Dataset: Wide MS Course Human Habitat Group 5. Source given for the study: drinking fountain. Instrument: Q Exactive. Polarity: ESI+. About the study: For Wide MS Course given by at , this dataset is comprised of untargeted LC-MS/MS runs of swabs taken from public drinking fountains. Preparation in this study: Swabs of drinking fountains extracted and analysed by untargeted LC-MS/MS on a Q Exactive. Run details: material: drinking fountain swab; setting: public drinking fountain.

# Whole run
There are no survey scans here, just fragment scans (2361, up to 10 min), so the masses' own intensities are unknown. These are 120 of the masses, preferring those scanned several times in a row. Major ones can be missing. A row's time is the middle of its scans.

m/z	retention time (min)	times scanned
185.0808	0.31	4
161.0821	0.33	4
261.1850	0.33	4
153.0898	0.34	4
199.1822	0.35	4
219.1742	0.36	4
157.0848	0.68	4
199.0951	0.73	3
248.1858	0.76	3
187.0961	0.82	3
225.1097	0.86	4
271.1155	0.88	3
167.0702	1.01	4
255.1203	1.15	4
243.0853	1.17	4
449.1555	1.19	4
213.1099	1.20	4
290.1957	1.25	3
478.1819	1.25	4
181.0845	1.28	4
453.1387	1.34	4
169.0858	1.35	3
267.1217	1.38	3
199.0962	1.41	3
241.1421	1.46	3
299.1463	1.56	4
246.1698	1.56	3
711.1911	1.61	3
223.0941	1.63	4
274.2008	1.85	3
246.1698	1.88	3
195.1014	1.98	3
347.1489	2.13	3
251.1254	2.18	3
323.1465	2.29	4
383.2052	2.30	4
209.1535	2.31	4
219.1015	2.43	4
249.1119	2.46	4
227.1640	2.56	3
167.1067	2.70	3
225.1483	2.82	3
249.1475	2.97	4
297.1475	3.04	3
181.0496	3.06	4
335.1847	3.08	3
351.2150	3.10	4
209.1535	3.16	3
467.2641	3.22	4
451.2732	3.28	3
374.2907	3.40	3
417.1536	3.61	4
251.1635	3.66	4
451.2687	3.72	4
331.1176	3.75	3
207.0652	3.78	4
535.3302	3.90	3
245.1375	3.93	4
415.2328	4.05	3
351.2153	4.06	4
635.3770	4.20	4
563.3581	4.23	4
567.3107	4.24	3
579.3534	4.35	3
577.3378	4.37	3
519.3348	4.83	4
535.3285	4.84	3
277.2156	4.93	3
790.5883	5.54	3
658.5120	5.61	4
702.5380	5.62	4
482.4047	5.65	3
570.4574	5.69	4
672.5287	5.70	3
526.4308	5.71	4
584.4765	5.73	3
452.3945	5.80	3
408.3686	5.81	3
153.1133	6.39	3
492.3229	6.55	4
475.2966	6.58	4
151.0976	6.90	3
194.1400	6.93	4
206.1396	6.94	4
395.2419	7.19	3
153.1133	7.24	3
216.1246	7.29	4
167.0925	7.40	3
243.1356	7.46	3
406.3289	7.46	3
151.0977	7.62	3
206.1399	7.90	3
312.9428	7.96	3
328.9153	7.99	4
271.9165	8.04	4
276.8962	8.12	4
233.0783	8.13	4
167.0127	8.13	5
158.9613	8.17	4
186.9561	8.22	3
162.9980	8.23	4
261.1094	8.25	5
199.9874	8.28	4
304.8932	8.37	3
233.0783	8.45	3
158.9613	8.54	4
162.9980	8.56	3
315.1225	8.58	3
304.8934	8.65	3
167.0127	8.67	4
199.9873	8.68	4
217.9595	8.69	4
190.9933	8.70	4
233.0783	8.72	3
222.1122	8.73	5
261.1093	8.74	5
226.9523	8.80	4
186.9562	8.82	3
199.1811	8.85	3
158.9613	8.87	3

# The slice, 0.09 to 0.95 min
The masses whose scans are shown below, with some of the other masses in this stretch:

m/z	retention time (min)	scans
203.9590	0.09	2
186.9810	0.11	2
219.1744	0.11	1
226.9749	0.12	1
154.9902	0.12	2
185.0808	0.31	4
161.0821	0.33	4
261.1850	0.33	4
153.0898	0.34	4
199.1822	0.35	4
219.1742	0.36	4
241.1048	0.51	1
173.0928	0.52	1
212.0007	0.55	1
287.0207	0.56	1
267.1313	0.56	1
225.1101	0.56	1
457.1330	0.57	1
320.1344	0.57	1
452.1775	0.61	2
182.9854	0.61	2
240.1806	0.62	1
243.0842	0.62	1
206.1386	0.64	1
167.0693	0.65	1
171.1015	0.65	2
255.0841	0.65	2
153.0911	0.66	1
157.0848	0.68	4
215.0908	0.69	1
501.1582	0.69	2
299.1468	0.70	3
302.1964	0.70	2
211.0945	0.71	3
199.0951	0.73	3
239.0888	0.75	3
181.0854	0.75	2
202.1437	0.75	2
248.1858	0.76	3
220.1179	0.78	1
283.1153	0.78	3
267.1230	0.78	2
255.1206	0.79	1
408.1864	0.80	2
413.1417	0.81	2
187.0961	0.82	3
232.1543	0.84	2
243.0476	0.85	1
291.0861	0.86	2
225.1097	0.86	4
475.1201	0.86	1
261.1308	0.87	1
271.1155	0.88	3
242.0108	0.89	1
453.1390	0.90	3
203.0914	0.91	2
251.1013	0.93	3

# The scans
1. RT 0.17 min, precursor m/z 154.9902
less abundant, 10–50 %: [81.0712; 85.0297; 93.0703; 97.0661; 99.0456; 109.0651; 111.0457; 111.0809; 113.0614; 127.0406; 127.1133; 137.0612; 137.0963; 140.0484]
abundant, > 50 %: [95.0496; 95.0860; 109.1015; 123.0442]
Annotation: Likely inorganic or metal-containing ion. This scan alone may not settle the call. Confidence 0.78.

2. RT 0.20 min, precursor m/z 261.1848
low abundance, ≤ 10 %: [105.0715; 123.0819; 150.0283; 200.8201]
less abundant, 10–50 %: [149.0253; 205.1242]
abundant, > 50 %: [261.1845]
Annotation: Best ion formula, uncertain: C17H25O2+. This scan alone may not settle the call.

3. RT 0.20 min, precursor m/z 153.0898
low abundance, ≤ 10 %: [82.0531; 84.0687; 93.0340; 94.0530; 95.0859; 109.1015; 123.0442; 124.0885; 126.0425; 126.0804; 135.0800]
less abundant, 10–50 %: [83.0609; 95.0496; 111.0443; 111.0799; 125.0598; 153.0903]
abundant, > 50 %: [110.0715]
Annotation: Mass differences fit C2H4 to 125.0598, C2H2O to 111.0799. Low-mass fragments fit 125.0598 C7H9O2+, 123.0442 C7H7O2+, 111.0443 C6H7O2+, 95.0496 C6H7O+, 93.0340 C6H5O+, 83.0609 C4H7N2+.

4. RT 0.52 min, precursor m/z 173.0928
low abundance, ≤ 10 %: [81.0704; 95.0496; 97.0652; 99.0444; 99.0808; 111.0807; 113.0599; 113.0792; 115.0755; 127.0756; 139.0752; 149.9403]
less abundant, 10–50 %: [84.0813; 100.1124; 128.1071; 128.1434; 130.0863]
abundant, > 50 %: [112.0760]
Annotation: C7H13N2O3+; most likely C7H12N2O3 as [M+H]+. No structure assigned. Confidence 0.85.
Peak formulas, by exact mass:
- 130.0863: C6H12NO2+
- 115.0755: C6H11O2+
- 113.0599: C6H9O2+
- 112.0760: C6H10NO+
- 99.0808: C6H11O+
- 99.0444: C5H7O2+
- 97.0652: C6H9O+
- 95.0496: C6H7O+
- 84.0813: C5H10N+
- 81.0704: C6H9+

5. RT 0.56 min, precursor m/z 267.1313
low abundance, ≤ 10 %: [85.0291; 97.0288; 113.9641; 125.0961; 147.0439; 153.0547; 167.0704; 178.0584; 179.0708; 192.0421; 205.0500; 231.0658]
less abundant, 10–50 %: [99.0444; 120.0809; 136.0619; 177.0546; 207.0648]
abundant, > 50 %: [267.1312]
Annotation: Low-mass fragments fit 136.0619 C5H6N5+, 99.0444 C5H7O2+, 97.0288 C5H5O2+, 85.0291 C4H5O2+.

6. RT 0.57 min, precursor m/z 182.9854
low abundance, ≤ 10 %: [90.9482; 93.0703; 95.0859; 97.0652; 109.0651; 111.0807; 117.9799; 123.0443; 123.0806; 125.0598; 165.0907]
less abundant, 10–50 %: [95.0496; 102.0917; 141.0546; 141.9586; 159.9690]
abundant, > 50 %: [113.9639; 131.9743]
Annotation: Reads as iron adduct ion (FeC5H7N2O2+). Confidence 0.70.

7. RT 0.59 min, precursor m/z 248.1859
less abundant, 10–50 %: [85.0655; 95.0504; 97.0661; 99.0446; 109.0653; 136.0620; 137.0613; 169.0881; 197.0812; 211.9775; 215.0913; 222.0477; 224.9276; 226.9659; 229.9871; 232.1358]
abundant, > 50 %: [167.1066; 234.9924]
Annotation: Best ion formula, uncertain: C12H26NO4+. This scan alone may not settle the call. Some main peaks are unassigned, so the spectrum may be mixed.

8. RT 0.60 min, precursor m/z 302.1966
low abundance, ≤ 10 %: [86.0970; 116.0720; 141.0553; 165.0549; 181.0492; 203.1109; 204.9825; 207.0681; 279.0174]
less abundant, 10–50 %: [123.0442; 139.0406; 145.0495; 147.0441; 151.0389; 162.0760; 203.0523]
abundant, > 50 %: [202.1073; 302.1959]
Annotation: Tentatively CC1(C)CC(OC(=O)CCC(=O)O)CC(C)(C)N1CCO (C15H27NO5, [M+H]+). This scan alone may not settle the call. Confidence 0.64.
Peak formulas, by exact mass:
- 302.1959: C15H28NO5+ (precursor)
- 202.1073: C9H16NO4+
- 165.0549: C9H9O3+
- 162.0760: C6H12NO4+
- 151.0389: C8H7O3+
- 147.0441: C9H7O2+
- 145.0495: C6H9O4+
- 141.0553: C7H9O3+
- 123.0442: C7H7O2+
- 86.0970: C5H12N+
Candidates for C15H27NO5 [M+H]+, with the chance of each:
- CC1(C)CC(OC(=O)CCC(=O)O)CC(C)(C)N1CCO (0.64)
- other (0.36)

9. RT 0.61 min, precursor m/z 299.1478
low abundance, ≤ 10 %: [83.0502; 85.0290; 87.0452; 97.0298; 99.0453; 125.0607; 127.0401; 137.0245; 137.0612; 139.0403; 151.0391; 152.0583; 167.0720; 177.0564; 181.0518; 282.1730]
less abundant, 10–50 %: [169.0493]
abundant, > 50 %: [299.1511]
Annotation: Low-mass fragments fit 85.0290 C4H5O2+. Ranked ion formulas (unconfirmed): C15H23O6+, score 0.15.

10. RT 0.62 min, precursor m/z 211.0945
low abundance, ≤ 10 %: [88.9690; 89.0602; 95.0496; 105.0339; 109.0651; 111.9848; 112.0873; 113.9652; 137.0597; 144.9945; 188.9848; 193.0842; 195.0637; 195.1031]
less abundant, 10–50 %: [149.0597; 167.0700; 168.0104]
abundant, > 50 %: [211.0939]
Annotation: Best ion formula, uncertain: C9H16NaO4+. This ion alone may not settle the call.

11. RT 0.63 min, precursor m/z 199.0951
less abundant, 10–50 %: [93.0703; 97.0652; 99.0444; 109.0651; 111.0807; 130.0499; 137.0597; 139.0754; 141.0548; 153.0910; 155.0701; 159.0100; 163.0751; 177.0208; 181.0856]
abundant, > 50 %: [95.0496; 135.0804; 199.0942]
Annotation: Mass differences fit H2O to 181.0856, 2 H2O to 163.0751, CH2O2 to 153.0910, C2H4O2 to 139.0754. Low-mass fragments fit 155.0701 C8H11O3+, 141.0548 C7H9O3+, 130.0499 C5H8NO3+, 111.0807 C7H11O+, 109.0651 C7H9O+, 99.0444 C5H7O2+, 97.0652 C6H9O+, 95.0496 C6H7O+, 93.0703 C7H9+.

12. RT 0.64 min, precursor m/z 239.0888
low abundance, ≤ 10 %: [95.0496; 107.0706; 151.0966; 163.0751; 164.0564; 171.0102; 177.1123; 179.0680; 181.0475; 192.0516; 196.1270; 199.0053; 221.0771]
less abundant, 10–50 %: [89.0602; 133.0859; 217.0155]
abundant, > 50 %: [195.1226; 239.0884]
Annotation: The ion is C10H16NaO5+. This scan alone may not settle the call.

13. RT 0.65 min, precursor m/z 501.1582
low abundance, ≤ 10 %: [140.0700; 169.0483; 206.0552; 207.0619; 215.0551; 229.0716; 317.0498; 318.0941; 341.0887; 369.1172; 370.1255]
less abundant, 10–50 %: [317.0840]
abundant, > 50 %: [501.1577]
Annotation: Tentatively COc1cc(OC)c(OC2OC(COC3OCC(O)(CO)C3O)C(O)C(O)C2O)c(OC)c1 or a related isomer (C20H30O13, [M+Na]+). Confidence 0.51. Likely class: Organooxygen compounds.
Peak formulas, by exact mass:
- 501.1577: C20H30NaO13+ (precursor)
- 318.0941: C13H18O9+•
- 317.0840: C11H18NaO9+
- 317.0498: C12H13O10+
- 229.0716: C10H13O6+
- 207.0619: C9H12NaO4+
- 206.0552: C9H11NaO4+•

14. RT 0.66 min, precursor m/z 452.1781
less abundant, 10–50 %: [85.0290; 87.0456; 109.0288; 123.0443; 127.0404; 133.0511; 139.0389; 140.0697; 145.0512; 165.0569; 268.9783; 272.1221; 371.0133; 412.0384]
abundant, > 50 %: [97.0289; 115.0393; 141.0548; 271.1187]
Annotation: Best ion formula, uncertain: C18H30NO12+. Confidence 0.87.
Peak formulas, by exact mass:
- 271.1187: C13H19O6+
- 165.0569: C12H7N+•
- 141.0548: C7H9O3+
- 139.0389: C7H7O3+
- 123.0443: C7H7O2+
- 115.0393: C5H7O3+
- 109.0288: C6H5O2+
- 97.0289: C5H5O2+
- 85.0290: C4H5O2+

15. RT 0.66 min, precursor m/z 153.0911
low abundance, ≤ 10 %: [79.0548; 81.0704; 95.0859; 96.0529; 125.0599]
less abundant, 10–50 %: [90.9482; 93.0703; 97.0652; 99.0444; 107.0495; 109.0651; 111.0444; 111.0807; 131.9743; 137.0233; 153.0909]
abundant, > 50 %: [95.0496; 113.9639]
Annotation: C9H13O2+; most likely C9H12O2 as [M+H]+. No structure assigned. Confidence 0.70.
Peak formulas, by exact mass:
- 153.0909: C9H13O2+ (precursor)
- 125.0599: C7H9O2+
- 111.0807: C7H11O+
- 111.0444: C6H7O2+
- 109.0651: C7H9O+
- 107.0495: C7H7O+
- 99.0444: C5H7O2+
- 97.0652: C6H9O+
- 95.0859: C7H11+
- 95.0496: C6H7O+
- 93.0703: C7H9+
- 81.0704: C6H9+
- 79.0548: C6H7+

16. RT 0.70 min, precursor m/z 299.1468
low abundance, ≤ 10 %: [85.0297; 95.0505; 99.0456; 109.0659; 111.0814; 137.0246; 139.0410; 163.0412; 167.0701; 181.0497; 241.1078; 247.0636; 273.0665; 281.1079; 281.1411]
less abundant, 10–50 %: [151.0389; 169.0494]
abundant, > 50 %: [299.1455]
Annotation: Best ion formula, uncertain: C13H24NaO6+. May be an in-source fragment.

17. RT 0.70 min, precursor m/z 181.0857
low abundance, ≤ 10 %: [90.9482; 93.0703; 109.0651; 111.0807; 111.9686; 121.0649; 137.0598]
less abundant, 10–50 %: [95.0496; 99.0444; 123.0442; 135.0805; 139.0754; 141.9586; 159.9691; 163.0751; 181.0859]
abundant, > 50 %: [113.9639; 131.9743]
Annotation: Best ion formula, uncertain: C10H13O3+. Some main peaks are unassigned, so the spectrum may be mixed.

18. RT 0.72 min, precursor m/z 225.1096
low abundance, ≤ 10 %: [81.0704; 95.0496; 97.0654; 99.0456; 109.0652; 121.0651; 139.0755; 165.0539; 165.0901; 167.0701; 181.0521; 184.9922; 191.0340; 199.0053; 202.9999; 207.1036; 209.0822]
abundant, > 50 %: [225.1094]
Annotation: Best ion formula, uncertain: C10H18NaO4+. This scan alone may not settle the call.

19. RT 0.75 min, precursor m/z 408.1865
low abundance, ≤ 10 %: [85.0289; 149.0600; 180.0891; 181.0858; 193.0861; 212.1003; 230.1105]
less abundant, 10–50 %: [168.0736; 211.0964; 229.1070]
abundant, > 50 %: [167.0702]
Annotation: Tentatively COc1cc(CC(O)CO)cc(OC)c1OC1OC(CO)C(O)C(O)C1O or a related isomer (C17H26O10, [M+NH4]+). Confidence 0.53.
Peak formulas, by exact mass:
- 229.1070: C11H17O5+
- 211.0964: C11H15O4+
- 193.0861: C11H13O3+
- 167.0702: C9H11O3+

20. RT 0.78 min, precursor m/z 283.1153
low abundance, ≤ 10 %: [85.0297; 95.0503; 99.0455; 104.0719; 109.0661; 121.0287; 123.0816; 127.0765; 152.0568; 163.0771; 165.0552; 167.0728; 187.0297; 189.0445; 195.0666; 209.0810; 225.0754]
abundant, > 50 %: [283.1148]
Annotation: Best ion formula, uncertain: C12H20NaO6+. The call may need more than this one scan.

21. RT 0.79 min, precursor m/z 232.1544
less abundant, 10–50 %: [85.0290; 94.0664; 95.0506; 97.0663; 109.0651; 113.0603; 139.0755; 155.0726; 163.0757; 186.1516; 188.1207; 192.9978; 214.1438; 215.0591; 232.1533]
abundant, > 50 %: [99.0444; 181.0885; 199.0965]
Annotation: Best ion formula, uncertain: C11H22NO4+. Some main peaks are unassigned, so the spectrum may be mixed.

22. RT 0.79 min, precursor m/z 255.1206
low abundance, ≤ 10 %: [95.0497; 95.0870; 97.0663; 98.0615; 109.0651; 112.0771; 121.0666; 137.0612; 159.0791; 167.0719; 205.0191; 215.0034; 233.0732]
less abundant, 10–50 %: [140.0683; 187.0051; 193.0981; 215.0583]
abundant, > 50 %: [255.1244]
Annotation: Unassigned.

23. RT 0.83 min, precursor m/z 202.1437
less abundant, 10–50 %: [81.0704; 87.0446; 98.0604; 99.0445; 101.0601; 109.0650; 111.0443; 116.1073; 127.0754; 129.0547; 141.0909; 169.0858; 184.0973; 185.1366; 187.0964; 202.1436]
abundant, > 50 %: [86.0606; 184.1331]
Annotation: C10H20NO3+; most likely C10H19NO3 as [M+H]+. No structure assigned. Confidence 0.96.
Peak formulas, by exact mass:
- 202.1436: C10H20NO3+ (precursor)
- 184.1331: C10H18NO2+
- 141.0909: C8H13O2+
- 129.0547: C6H9O3+
- 127.0754: C7H11O2+
- 116.1073: C6H14NO+
- 111.0443: C6H7O2+
- 109.0650: C7H9O+
- 101.0601: C5H9O2+
- 99.0445: C5H7O2+
- 98.0604: C5H8NO+
- 87.0446: C4H7O2+
- 86.0606: C4H8NO+
- 81.0704: C6H9+

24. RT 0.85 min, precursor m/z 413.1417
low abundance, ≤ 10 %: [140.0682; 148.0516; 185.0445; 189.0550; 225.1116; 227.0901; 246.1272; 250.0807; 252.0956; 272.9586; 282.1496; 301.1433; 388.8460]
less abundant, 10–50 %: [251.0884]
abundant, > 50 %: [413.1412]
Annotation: Elutes with scan 19, and the two masses fit one molecule, C17H26O10, as [M+NH4]+ there and [M+Na]+ here. The ion is then C17H26NaO10+.
Peak formulas, by exact mass:
- 413.1412: C17H26NaO10+ (precursor)
- 251.0884: C11H16NaO5+
- 250.0807: C11H15NaO5+•
- 225.1116: C12H17O4+
- 189.0550: C11H9O3+
- 185.0445: C8H9O5+
Candidates for C17H26O10 [M+Na]+, with the chance of each:
- COc1cc(CC(O)CO)cc(OC)c1OC1OC(CO)C(O)C(O)C1O (0.48)
- other (0.52)

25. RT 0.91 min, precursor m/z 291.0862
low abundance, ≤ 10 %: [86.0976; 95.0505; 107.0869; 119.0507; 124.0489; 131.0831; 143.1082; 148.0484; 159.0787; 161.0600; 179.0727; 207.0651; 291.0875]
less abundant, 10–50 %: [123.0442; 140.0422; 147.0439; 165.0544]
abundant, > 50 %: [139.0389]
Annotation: C15H14O6, seen as [M+H]+. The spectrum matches epicatechin, Oc1cc(O)c2c(c1)OC(c1ccc(O)c(O)c1)C(O)C2 (MSI level 2). The isomer 3`,4,4`,5,7-Pentahydroxyflavan (Oc1cc(O)c2c(c1)OC(c1ccc(O)c(O)c1)CC2O) fits about as well.
Peak formulas, by exact mass:
- 291.0875: C15H15O6+ (precursor)
- 207.0651: C11H11O4+
- 165.0544: C9H9O3+
- 161.0600: C10H9O2+
- 147.0439: C9H7O2+
- 139.0389: C7H7O3+
- 123.0442: C7H7O2+

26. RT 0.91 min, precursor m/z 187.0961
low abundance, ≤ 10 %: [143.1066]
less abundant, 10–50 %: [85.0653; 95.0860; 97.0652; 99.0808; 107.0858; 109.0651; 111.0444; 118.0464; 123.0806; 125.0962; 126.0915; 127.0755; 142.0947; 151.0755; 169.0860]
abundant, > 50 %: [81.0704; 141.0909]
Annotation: The ion is C9H15O4+. Confidence 1.00.
Peak formulas, by exact mass:
- 169.0860: C9H13O3+
- 151.0755: C9H11O2+
- 143.1066: C8H15O2+
- 141.0909: C8H13O2+
- 127.0755: C7H11O2+
- 111.0444: C6H7O2+
- 109.0651: C7H9O+
- 107.0858: C8H11+
- 99.0808: C6H11O+
- 97.0652: C6H9O+
- 95.0860: C7H11+
- 85.0653: C5H9O+
- 81.0704: C6H9+

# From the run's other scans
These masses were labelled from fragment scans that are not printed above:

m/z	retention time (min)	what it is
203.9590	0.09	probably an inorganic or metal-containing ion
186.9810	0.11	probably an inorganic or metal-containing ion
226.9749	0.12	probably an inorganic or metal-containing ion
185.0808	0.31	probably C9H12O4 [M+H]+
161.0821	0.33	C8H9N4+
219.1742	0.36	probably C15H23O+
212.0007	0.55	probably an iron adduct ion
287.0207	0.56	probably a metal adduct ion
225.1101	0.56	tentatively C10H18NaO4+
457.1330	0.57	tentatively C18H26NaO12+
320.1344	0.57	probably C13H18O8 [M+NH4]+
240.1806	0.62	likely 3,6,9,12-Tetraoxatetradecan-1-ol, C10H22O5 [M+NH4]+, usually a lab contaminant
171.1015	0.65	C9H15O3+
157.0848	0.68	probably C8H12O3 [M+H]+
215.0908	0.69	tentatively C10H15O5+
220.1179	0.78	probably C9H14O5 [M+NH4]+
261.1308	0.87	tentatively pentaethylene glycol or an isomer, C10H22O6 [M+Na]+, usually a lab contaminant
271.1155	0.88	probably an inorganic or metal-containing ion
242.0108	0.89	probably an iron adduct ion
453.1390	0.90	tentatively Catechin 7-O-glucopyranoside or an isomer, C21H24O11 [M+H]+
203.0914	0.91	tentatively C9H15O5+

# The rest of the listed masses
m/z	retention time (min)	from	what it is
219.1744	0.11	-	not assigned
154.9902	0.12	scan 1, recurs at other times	probably an inorganic or metal-containing ion (perhaps background, or a peak's tail)
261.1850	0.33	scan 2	tentatively C17H25O2+
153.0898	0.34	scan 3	not assigned
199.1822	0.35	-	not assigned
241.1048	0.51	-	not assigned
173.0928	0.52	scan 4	probably C7H12N2O3 [M+H]+
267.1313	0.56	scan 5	not assigned
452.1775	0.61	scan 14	tentatively C18H30NO12+
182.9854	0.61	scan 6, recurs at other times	probably an iron adduct ion (perhaps background, or a peak's tail)
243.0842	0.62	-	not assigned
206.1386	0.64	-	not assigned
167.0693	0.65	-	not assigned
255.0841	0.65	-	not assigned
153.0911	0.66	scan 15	probably C9H12O2 [M+H]+
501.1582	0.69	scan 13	tentatively COc1cc(OC)c(OC2OC(COC3OCC(O)(CO)C3O)C(O)C(O)C2O)c(OC)c1 or an isomer, C20H30O13 [M+Na]+
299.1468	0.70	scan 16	tentatively C13H24NaO6+
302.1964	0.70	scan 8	tentatively CC1(C)CC(OC(=O)CCC(=O)O)CC(C)(C)N1CCO, C15H27NO5 [M+H]+, usually a lab contaminant
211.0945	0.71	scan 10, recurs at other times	tentatively C9H16NaO4+ (perhaps background, or a peak's tail)
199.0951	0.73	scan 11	not assigned
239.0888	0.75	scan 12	probably C10H16NaO5+
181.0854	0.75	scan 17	tentatively C10H13O3+ (the spectrum may be mixed)
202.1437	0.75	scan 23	probably C10H19NO3 [M+H]+
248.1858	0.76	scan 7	tentatively C12H26NO4+ (the spectrum may be mixed)
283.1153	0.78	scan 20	tentatively C12H20NaO6+
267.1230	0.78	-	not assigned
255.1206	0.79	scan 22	not assigned
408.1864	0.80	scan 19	tentatively COc1cc(CC(O)CO)cc(OC)c1OC1OC(CO)C(O)C(O)C1O or an isomer, C17H26O10 [M+NH4]+
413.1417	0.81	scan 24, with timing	probably [M+Na]+ of the molecule that gives 408.1864 (tentatively COc1cc(CC(O)CO)cc(OC)c1OC1OC(CO)C(O)C(O)C1O or an isomer)
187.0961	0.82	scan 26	C9H15O4+
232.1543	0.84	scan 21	tentatively C11H22NO4+ (the spectrum may be mixed)
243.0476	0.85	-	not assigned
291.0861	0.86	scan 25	putatively epicatechin or an isomer, C15H14O6 [M+H]+
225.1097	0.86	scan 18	tentatively C10H18NaO4+
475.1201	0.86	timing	probably [M+Na]+ of the molecule that gives 453.1390 (tentatively Catechin 7-O-glucopyranoside or an isomer)
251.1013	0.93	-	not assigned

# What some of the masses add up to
- At 0.80 min, 2 masses probably come from one molecule, tentatively COc1cc(CC(O)CO)cc(OC)c1OC1OC(CO)C(O)C(O)C1O or an isomer (C17H26O10): 408.1864 [M+NH4]+ and 413.1417 [M+Na]+.
- At 0.90 min, 2 masses probably come from one molecule, tentatively Catechin 7-O-glucopyranoside or an isomer (C21H24O11): 453.1390 [M+H]+ and 475.1201 [M+Na]+.